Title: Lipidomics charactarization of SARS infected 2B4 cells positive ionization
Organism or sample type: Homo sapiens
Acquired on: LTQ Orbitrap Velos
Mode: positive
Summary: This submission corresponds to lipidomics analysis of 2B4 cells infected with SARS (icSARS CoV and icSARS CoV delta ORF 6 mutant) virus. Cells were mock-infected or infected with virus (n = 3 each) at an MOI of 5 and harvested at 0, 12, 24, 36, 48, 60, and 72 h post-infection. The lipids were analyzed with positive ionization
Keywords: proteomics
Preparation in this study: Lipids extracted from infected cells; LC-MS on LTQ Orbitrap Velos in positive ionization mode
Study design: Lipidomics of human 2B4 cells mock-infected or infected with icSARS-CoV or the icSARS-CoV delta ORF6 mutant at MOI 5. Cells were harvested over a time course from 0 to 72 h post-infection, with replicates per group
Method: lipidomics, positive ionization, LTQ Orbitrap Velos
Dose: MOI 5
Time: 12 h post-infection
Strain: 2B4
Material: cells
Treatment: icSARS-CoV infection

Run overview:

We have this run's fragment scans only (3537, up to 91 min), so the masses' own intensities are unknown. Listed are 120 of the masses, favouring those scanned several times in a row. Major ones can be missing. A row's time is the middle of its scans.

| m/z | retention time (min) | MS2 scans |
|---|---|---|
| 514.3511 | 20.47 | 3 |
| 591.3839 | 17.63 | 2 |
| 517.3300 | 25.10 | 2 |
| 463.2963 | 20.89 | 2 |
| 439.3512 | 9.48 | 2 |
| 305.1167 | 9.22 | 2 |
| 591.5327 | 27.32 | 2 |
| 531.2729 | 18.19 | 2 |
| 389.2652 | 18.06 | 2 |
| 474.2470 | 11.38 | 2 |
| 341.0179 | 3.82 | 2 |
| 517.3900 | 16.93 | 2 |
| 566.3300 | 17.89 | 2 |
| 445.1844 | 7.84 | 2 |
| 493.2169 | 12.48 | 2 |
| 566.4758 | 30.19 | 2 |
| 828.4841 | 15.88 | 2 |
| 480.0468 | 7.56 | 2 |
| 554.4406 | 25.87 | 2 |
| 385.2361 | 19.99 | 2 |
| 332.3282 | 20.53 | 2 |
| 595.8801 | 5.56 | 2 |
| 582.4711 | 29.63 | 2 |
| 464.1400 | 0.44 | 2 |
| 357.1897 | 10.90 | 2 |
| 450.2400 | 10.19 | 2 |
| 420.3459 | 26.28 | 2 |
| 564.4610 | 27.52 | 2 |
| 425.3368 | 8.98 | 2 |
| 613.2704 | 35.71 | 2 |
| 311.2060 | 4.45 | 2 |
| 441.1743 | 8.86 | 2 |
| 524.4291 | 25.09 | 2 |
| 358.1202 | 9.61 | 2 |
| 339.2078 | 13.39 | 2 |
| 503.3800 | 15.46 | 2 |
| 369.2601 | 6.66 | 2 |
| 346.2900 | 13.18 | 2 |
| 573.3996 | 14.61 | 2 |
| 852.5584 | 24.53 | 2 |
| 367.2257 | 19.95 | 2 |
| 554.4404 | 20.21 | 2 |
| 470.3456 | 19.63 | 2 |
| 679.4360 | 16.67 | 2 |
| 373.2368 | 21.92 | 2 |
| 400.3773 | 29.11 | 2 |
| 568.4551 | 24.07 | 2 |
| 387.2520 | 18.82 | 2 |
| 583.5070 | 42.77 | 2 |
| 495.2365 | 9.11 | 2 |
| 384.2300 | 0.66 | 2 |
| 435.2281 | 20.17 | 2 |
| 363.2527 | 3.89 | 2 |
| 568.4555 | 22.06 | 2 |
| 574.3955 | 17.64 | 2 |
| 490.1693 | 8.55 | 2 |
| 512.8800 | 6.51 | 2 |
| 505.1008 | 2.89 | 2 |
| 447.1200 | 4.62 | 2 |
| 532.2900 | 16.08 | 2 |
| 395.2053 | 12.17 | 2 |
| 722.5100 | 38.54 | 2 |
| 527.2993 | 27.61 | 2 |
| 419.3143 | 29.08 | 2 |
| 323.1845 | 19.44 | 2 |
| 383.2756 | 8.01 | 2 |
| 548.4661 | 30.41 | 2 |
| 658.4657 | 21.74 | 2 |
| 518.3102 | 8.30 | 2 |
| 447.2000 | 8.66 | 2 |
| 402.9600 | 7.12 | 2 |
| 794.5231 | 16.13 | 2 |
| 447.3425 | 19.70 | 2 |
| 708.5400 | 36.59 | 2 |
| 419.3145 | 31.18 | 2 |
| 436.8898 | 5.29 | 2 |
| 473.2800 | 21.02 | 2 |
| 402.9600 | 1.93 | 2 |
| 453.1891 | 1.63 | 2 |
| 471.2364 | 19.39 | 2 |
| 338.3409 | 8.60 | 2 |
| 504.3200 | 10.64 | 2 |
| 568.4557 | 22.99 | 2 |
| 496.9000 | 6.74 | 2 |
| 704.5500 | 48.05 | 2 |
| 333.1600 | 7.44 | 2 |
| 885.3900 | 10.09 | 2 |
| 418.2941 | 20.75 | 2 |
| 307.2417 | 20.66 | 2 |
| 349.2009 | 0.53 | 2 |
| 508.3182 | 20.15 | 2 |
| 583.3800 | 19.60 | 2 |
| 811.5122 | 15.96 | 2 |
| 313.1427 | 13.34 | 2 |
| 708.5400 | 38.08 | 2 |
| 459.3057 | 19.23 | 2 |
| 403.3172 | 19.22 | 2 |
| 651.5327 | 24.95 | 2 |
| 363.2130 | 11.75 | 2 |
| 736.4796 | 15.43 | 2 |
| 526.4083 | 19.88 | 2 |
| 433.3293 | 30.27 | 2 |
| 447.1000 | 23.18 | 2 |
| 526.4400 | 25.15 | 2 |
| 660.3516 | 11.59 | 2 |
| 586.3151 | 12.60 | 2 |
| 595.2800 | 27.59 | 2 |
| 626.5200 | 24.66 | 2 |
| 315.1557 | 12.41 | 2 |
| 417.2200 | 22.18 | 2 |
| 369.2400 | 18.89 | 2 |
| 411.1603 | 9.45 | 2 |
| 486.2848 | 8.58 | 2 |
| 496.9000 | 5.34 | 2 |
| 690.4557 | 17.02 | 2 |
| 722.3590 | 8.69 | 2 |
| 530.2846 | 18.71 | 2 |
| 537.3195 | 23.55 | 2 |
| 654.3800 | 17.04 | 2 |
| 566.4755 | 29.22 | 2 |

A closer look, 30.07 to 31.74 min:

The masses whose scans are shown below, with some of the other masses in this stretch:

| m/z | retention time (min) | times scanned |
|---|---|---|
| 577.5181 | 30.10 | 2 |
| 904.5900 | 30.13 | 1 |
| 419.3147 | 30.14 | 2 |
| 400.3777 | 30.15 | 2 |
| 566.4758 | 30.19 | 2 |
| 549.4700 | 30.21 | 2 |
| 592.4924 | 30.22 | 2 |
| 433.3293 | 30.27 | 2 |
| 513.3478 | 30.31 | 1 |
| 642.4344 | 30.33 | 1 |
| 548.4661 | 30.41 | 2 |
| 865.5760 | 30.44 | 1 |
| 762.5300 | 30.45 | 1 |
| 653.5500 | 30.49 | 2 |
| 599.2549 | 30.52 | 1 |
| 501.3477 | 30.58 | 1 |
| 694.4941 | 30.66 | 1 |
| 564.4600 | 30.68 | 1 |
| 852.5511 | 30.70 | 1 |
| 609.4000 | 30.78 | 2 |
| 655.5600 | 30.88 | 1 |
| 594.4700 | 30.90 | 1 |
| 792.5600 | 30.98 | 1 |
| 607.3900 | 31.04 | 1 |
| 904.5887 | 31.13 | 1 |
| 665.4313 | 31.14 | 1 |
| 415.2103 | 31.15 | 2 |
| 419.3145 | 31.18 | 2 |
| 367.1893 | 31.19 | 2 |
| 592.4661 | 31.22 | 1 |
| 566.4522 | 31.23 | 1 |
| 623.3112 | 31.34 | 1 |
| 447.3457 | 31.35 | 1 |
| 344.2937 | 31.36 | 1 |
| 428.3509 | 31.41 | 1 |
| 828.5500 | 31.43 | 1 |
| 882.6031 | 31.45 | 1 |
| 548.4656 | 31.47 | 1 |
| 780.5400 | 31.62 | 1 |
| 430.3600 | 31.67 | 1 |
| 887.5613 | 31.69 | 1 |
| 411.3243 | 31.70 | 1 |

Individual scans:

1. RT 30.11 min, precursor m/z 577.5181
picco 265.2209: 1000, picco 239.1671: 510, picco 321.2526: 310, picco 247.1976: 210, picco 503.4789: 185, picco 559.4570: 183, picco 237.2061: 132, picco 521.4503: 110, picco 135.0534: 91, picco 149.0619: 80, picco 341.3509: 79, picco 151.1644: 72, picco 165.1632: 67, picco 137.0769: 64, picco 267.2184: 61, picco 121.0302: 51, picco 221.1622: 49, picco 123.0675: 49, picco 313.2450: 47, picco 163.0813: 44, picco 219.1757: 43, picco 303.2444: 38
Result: Ion formula C37H69O4+; adduct and structure open. A better scan would help confirm this.

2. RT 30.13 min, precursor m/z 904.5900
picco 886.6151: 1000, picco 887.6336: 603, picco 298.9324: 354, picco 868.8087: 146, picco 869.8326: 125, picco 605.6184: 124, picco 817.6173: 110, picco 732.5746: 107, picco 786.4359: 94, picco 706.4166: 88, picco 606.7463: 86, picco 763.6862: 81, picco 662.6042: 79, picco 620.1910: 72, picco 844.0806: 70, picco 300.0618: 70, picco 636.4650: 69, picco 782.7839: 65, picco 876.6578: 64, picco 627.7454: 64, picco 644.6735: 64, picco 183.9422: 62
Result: Ion formula probably C47H87NO13P+. Much of the strong signal is not assigned to this ion.

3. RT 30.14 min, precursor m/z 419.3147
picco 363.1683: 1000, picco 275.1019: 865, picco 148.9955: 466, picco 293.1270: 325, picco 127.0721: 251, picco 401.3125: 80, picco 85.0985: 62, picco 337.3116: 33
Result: Ion formula C26H43O4+; adduct and structure open. A better scan would help confirm this. Much of the strong signal is not assigned to this ion.

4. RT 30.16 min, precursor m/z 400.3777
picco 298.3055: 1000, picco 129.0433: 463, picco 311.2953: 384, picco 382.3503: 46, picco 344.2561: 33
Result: Ion formula probably C24H50NO3+. A better scan would help confirm this.

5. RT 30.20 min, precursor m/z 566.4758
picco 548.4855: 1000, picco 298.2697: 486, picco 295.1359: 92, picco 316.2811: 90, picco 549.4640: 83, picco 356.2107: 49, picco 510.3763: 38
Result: Ion formula probably C34H64NO5+. A better scan would help confirm this.

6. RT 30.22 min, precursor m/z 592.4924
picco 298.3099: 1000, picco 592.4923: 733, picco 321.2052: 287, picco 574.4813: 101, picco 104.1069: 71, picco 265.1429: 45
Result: Best formula C36H65NO5 as [M+H]+; not identified further.
Assigned peaks:
  m/z 592.4923 C36H66NO5+ (precursor)
  m/z 574.4813 C36H64NO4+ loss of H2O
  m/z 321.2052 C19H29O4+
  m/z 298.3099 C19H40NO+
  m/z 265.1429 C15H21O4+
  m/z 104.1069 C5H14NO+

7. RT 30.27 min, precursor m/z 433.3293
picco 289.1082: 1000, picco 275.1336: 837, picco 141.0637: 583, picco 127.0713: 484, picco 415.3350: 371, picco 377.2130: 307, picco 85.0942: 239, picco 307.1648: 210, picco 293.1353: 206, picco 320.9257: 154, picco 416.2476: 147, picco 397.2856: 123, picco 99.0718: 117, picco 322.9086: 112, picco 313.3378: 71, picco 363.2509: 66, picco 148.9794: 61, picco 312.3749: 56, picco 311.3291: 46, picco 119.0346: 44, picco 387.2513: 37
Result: Ion formula probably C27H45O4+. A better scan would help confirm this. Much of the strong signal is not assigned to this ion.

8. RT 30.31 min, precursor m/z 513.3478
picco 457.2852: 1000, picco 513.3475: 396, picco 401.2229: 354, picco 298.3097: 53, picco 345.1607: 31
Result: Ion formula probably C32H50O3P+. (p = 0.72).
Assigned peaks:
  m/z 513.3475 C32H50O3P+ (precursor)
  m/z 457.2852 C28H42O3P+ loss of C4H8
  m/z 401.2229 C24H34O3P+
Possible structures for C32H49O3P [M+H]+ (probability):
  CC(C)COp1oc2c(C(C)(C)C)cc(C(C)(C)C)cc2c2cc(C(C)(C)C)cc(C(C)(C)C)c2o1 12%
  CCCCOp1oc2c(C(C)(C)C)cc(C(C)(C)C)cc2c2cc(C(C)(C)C)cc(C(C)(C)C)c2o1 (in silico) 8%
  CC(C)COp1oc2c(CC(C)C)cc(CC(C)C)cc2c2cc(CC(C)C)cc(CC(C)C)c2o1 4%
  not listed 76%

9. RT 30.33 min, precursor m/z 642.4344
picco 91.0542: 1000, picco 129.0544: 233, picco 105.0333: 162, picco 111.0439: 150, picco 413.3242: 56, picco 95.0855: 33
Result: Likely formula C38H56O7 ([M+NH4]+, ion C38H60NO7+). (p = 0.97).
Assigned peaks:
  m/z 413.3242 C24H45O5+
  m/z 129.0544 C6H9O3+
  m/z 111.0439 C6H7O2+
  m/z 105.0333 C7H5O+
  m/z 91.0542 C7H7+
Possible structures for C38H56O7 [M+NH4]+ (probability):
  CCCCCCCCCCCCCCCCCC(=O)OCC(O)C1OC(c2ccccc2)OC2COC(c3ccccc3)OC21 12%
  CC(C)CCCCCCCCCCCCCCC(=O)OCC(O)C1OC(c2ccccc2)OC2COC(c3ccccc3)OC21 4%
  not listed 84%

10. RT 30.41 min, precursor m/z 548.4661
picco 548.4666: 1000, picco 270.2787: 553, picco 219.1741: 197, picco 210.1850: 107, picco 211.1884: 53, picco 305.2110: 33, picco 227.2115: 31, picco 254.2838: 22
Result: Ion formula probably C34H62NO4+. A better scan would help confirm this. (p = 0.70).
Assigned peaks:
  m/z 548.4666 C34H62NO4+ (precursor)
  m/z 305.2110 C19H29O3+
  m/z 270.2787 C17H36NO+
  m/z 254.2838 C17H36N+
  m/z 219.1741 C15H23O+
  m/z 210.1850 C13H24NO+

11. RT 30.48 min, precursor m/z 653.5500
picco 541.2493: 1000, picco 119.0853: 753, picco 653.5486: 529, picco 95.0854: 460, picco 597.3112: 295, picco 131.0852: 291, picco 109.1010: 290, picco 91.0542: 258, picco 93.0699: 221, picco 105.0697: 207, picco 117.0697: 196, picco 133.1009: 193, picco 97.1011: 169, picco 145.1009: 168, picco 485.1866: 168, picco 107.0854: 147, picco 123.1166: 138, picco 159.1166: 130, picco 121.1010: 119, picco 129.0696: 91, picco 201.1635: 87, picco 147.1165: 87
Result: Ion formula probably C43H73O4+. A better scan would help confirm this. (p = 0.69).
Assigned peaks:
  m/z 653.5486 C43H73O4+ (precursor)
  m/z 201.1635 C15H21+
  m/z 159.1166 C12H15+
  m/z 147.1165 C11H15+
  m/z 145.1009 C11H13+
  m/z 133.1009 C10H13+
  m/z 131.0852 C10H11+
  m/z 129.0696 C10H9+
  m/z 123.1166 C9H15+
  m/z 121.1010 C9H13+
  m/z 119.0853 C9H11+
  m/z 117.0697 C9H9+
  m/z 109.1010 C8H13+
  m/z 107.0854 C8H11+
  m/z 105.0697 C8H9+
  m/z 97.1011 C7H13+
  m/z 95.0854 C7H11+
  m/z 93.0699 C7H9+
  m/z 91.0542 C7H7+

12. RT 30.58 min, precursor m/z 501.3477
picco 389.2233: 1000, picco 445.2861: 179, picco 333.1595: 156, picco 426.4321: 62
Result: Likely formula C31H49O3P ([M+H]+, ion C31H50O3P+). (p = 0.97). Class: Benzene and substituted derivatives.
Assigned peaks:
  m/z 445.2861 C27H42O3P+ loss of C4H8
  m/z 389.2233 C23H34O3P+
  m/z 333.1595 C19H26O3P+

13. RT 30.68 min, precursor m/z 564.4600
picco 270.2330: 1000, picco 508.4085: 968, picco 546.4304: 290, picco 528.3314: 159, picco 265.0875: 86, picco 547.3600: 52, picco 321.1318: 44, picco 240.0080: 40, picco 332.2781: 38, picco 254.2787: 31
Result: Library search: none. Formula candidates: C34H62NO5+ 0.53. If right, neutral C34H58O5, [M+NH4]+.

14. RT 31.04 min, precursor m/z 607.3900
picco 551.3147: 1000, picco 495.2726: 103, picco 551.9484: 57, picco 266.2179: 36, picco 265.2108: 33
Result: Ion formula probably C38H56O4P+. A better scan would help confirm this. Much of the strong signal is not assigned to this ion.

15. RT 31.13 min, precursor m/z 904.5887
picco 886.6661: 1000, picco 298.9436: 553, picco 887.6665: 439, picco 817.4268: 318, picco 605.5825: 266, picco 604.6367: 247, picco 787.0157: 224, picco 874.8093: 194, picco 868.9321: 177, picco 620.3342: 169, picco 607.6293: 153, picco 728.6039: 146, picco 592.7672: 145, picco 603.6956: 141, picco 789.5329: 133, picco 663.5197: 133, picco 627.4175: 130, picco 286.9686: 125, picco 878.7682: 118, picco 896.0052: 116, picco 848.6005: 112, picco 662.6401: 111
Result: Ion formula probably C47H87NO13P+. Much of the strong signal is not assigned to this ion.

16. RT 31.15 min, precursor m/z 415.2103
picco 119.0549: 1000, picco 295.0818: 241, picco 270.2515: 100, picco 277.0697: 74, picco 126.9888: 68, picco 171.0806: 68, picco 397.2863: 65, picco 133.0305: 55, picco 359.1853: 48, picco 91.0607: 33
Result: Ion formula probably C24H31O6+. A better scan would help confirm this.

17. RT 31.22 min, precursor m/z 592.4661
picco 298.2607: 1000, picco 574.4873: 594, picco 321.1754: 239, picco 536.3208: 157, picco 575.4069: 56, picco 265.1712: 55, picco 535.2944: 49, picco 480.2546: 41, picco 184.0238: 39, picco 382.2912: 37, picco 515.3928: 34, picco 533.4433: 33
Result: Ion formula C32H67NO6P+; adduct and structure open. A better scan would help confirm this.

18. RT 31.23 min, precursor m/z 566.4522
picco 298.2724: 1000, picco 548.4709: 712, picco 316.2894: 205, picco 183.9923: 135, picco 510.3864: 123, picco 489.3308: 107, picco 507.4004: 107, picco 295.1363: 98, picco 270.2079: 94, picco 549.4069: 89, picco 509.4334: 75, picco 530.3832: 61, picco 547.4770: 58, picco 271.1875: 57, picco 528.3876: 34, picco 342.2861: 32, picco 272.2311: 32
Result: Likely the lipid LPC O-22:0 (C30H64NO6P, [M+H]+). A better scan would help confirm this. (p = 0.73).
Assigned peaks:
  m/z 509.4334 C28H62O5P+ loss of C2H3NO
  m/z 298.2724 C18H36NO2+
  m/z 270.2079 C15H28NO3+

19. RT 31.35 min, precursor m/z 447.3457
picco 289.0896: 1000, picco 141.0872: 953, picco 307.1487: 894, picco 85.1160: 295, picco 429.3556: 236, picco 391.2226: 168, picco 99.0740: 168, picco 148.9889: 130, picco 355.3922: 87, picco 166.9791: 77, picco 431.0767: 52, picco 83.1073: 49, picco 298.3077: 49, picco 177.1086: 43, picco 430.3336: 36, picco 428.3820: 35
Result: Ion formula probably C28H47O4+. A better scan would help confirm this. Much of the strong signal is not assigned to this ion.

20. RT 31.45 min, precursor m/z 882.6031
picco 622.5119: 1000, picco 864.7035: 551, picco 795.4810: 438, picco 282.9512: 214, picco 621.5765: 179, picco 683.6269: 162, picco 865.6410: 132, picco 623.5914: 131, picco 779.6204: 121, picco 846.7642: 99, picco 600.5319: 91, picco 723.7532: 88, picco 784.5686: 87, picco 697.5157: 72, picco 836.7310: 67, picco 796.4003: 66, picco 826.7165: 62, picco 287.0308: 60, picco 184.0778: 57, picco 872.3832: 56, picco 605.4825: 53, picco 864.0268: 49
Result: Ion formula probably C45H89NO13P+. Another ion of the same compound would help confirm this.

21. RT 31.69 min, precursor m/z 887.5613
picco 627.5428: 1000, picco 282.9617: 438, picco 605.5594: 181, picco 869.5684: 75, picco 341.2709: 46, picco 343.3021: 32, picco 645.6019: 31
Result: Tentatively the lipid PI 38:4 (C47H83O13P, [M+H]+). A better scan would help confirm this. (p = 0.61).
Assigned peaks:
  m/z 627.5428 C38H76O4P+
  m/z 605.5594 C36H78O4P+

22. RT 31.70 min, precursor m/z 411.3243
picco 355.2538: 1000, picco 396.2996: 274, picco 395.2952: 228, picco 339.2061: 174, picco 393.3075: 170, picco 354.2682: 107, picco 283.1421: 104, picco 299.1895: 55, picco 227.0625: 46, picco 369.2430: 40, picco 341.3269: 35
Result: Ion formula probably C28H43O2+. A better scan would help confirm this. Much of the strong signal is not assigned to this ion.

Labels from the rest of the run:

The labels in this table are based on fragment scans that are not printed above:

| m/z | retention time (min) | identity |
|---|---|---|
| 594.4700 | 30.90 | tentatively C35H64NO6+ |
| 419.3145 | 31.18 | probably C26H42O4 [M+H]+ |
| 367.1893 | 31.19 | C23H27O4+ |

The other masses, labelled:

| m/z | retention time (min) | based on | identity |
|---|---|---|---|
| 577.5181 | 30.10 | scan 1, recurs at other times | probably C37H69O4+ (perhaps background, or a peak's tail) |
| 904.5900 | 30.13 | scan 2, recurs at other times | tentatively C47H87NO13P+ (the spectrum may be mixed) (perhaps background, or a peak's tail) |
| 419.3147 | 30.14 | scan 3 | probably C26H43O4+ (the spectrum may be mixed) |
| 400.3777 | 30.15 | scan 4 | tentatively C24H50NO3+ |
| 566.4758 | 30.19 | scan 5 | tentatively C34H64NO5+ |
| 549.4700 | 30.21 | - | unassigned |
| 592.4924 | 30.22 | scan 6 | probably C36H65NO5 [M+H]+ |
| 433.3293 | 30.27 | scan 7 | tentatively C27H45O4+ (the spectrum may be mixed) |
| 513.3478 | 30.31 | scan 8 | tentatively C32H50O3P+ |
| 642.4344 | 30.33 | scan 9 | probably C38H56O7 [M+NH4]+ |
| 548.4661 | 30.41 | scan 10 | tentatively C34H62NO4+ |
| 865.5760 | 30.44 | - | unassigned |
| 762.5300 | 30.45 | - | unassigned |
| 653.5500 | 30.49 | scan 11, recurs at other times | tentatively C43H73O4+ (perhaps background, or a peak's tail) |
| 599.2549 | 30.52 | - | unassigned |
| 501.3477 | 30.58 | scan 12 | probably C31H49O3P [M+H]+ |
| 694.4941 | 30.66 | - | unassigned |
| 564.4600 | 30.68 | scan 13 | unassigned |
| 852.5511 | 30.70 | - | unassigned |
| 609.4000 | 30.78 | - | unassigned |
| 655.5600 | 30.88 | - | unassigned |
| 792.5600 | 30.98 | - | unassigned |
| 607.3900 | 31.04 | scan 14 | tentatively C38H56O4P+ (the spectrum may be mixed) |
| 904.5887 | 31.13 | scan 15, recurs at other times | tentatively C47H87NO13P+ (the spectrum may be mixed) (perhaps background, or a peak's tail) |
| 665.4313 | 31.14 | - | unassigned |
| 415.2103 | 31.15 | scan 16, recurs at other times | tentatively C24H31O6+ (perhaps background, or a peak's tail) |
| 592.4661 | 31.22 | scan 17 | probably C32H67NO6P+ |
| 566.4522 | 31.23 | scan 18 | likely LPC O-22:0, C30H64NO6P [M+H]+ |
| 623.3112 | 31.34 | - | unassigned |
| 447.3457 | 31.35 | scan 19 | tentatively C28H47O4+ (the spectrum may be mixed) |
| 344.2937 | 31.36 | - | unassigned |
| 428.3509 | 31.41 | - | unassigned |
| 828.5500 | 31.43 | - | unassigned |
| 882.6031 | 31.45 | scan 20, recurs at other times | tentatively C45H89NO13P+ (perhaps background, or a peak's tail) |
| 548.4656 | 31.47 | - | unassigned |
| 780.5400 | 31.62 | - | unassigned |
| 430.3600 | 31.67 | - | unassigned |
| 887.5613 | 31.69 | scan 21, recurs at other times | tentatively PI 38:4, C47H83O13P [M+H]+ (perhaps background, or a peak's tail) |
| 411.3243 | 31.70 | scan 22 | tentatively C28H43O2+ (the spectrum may be mixed) |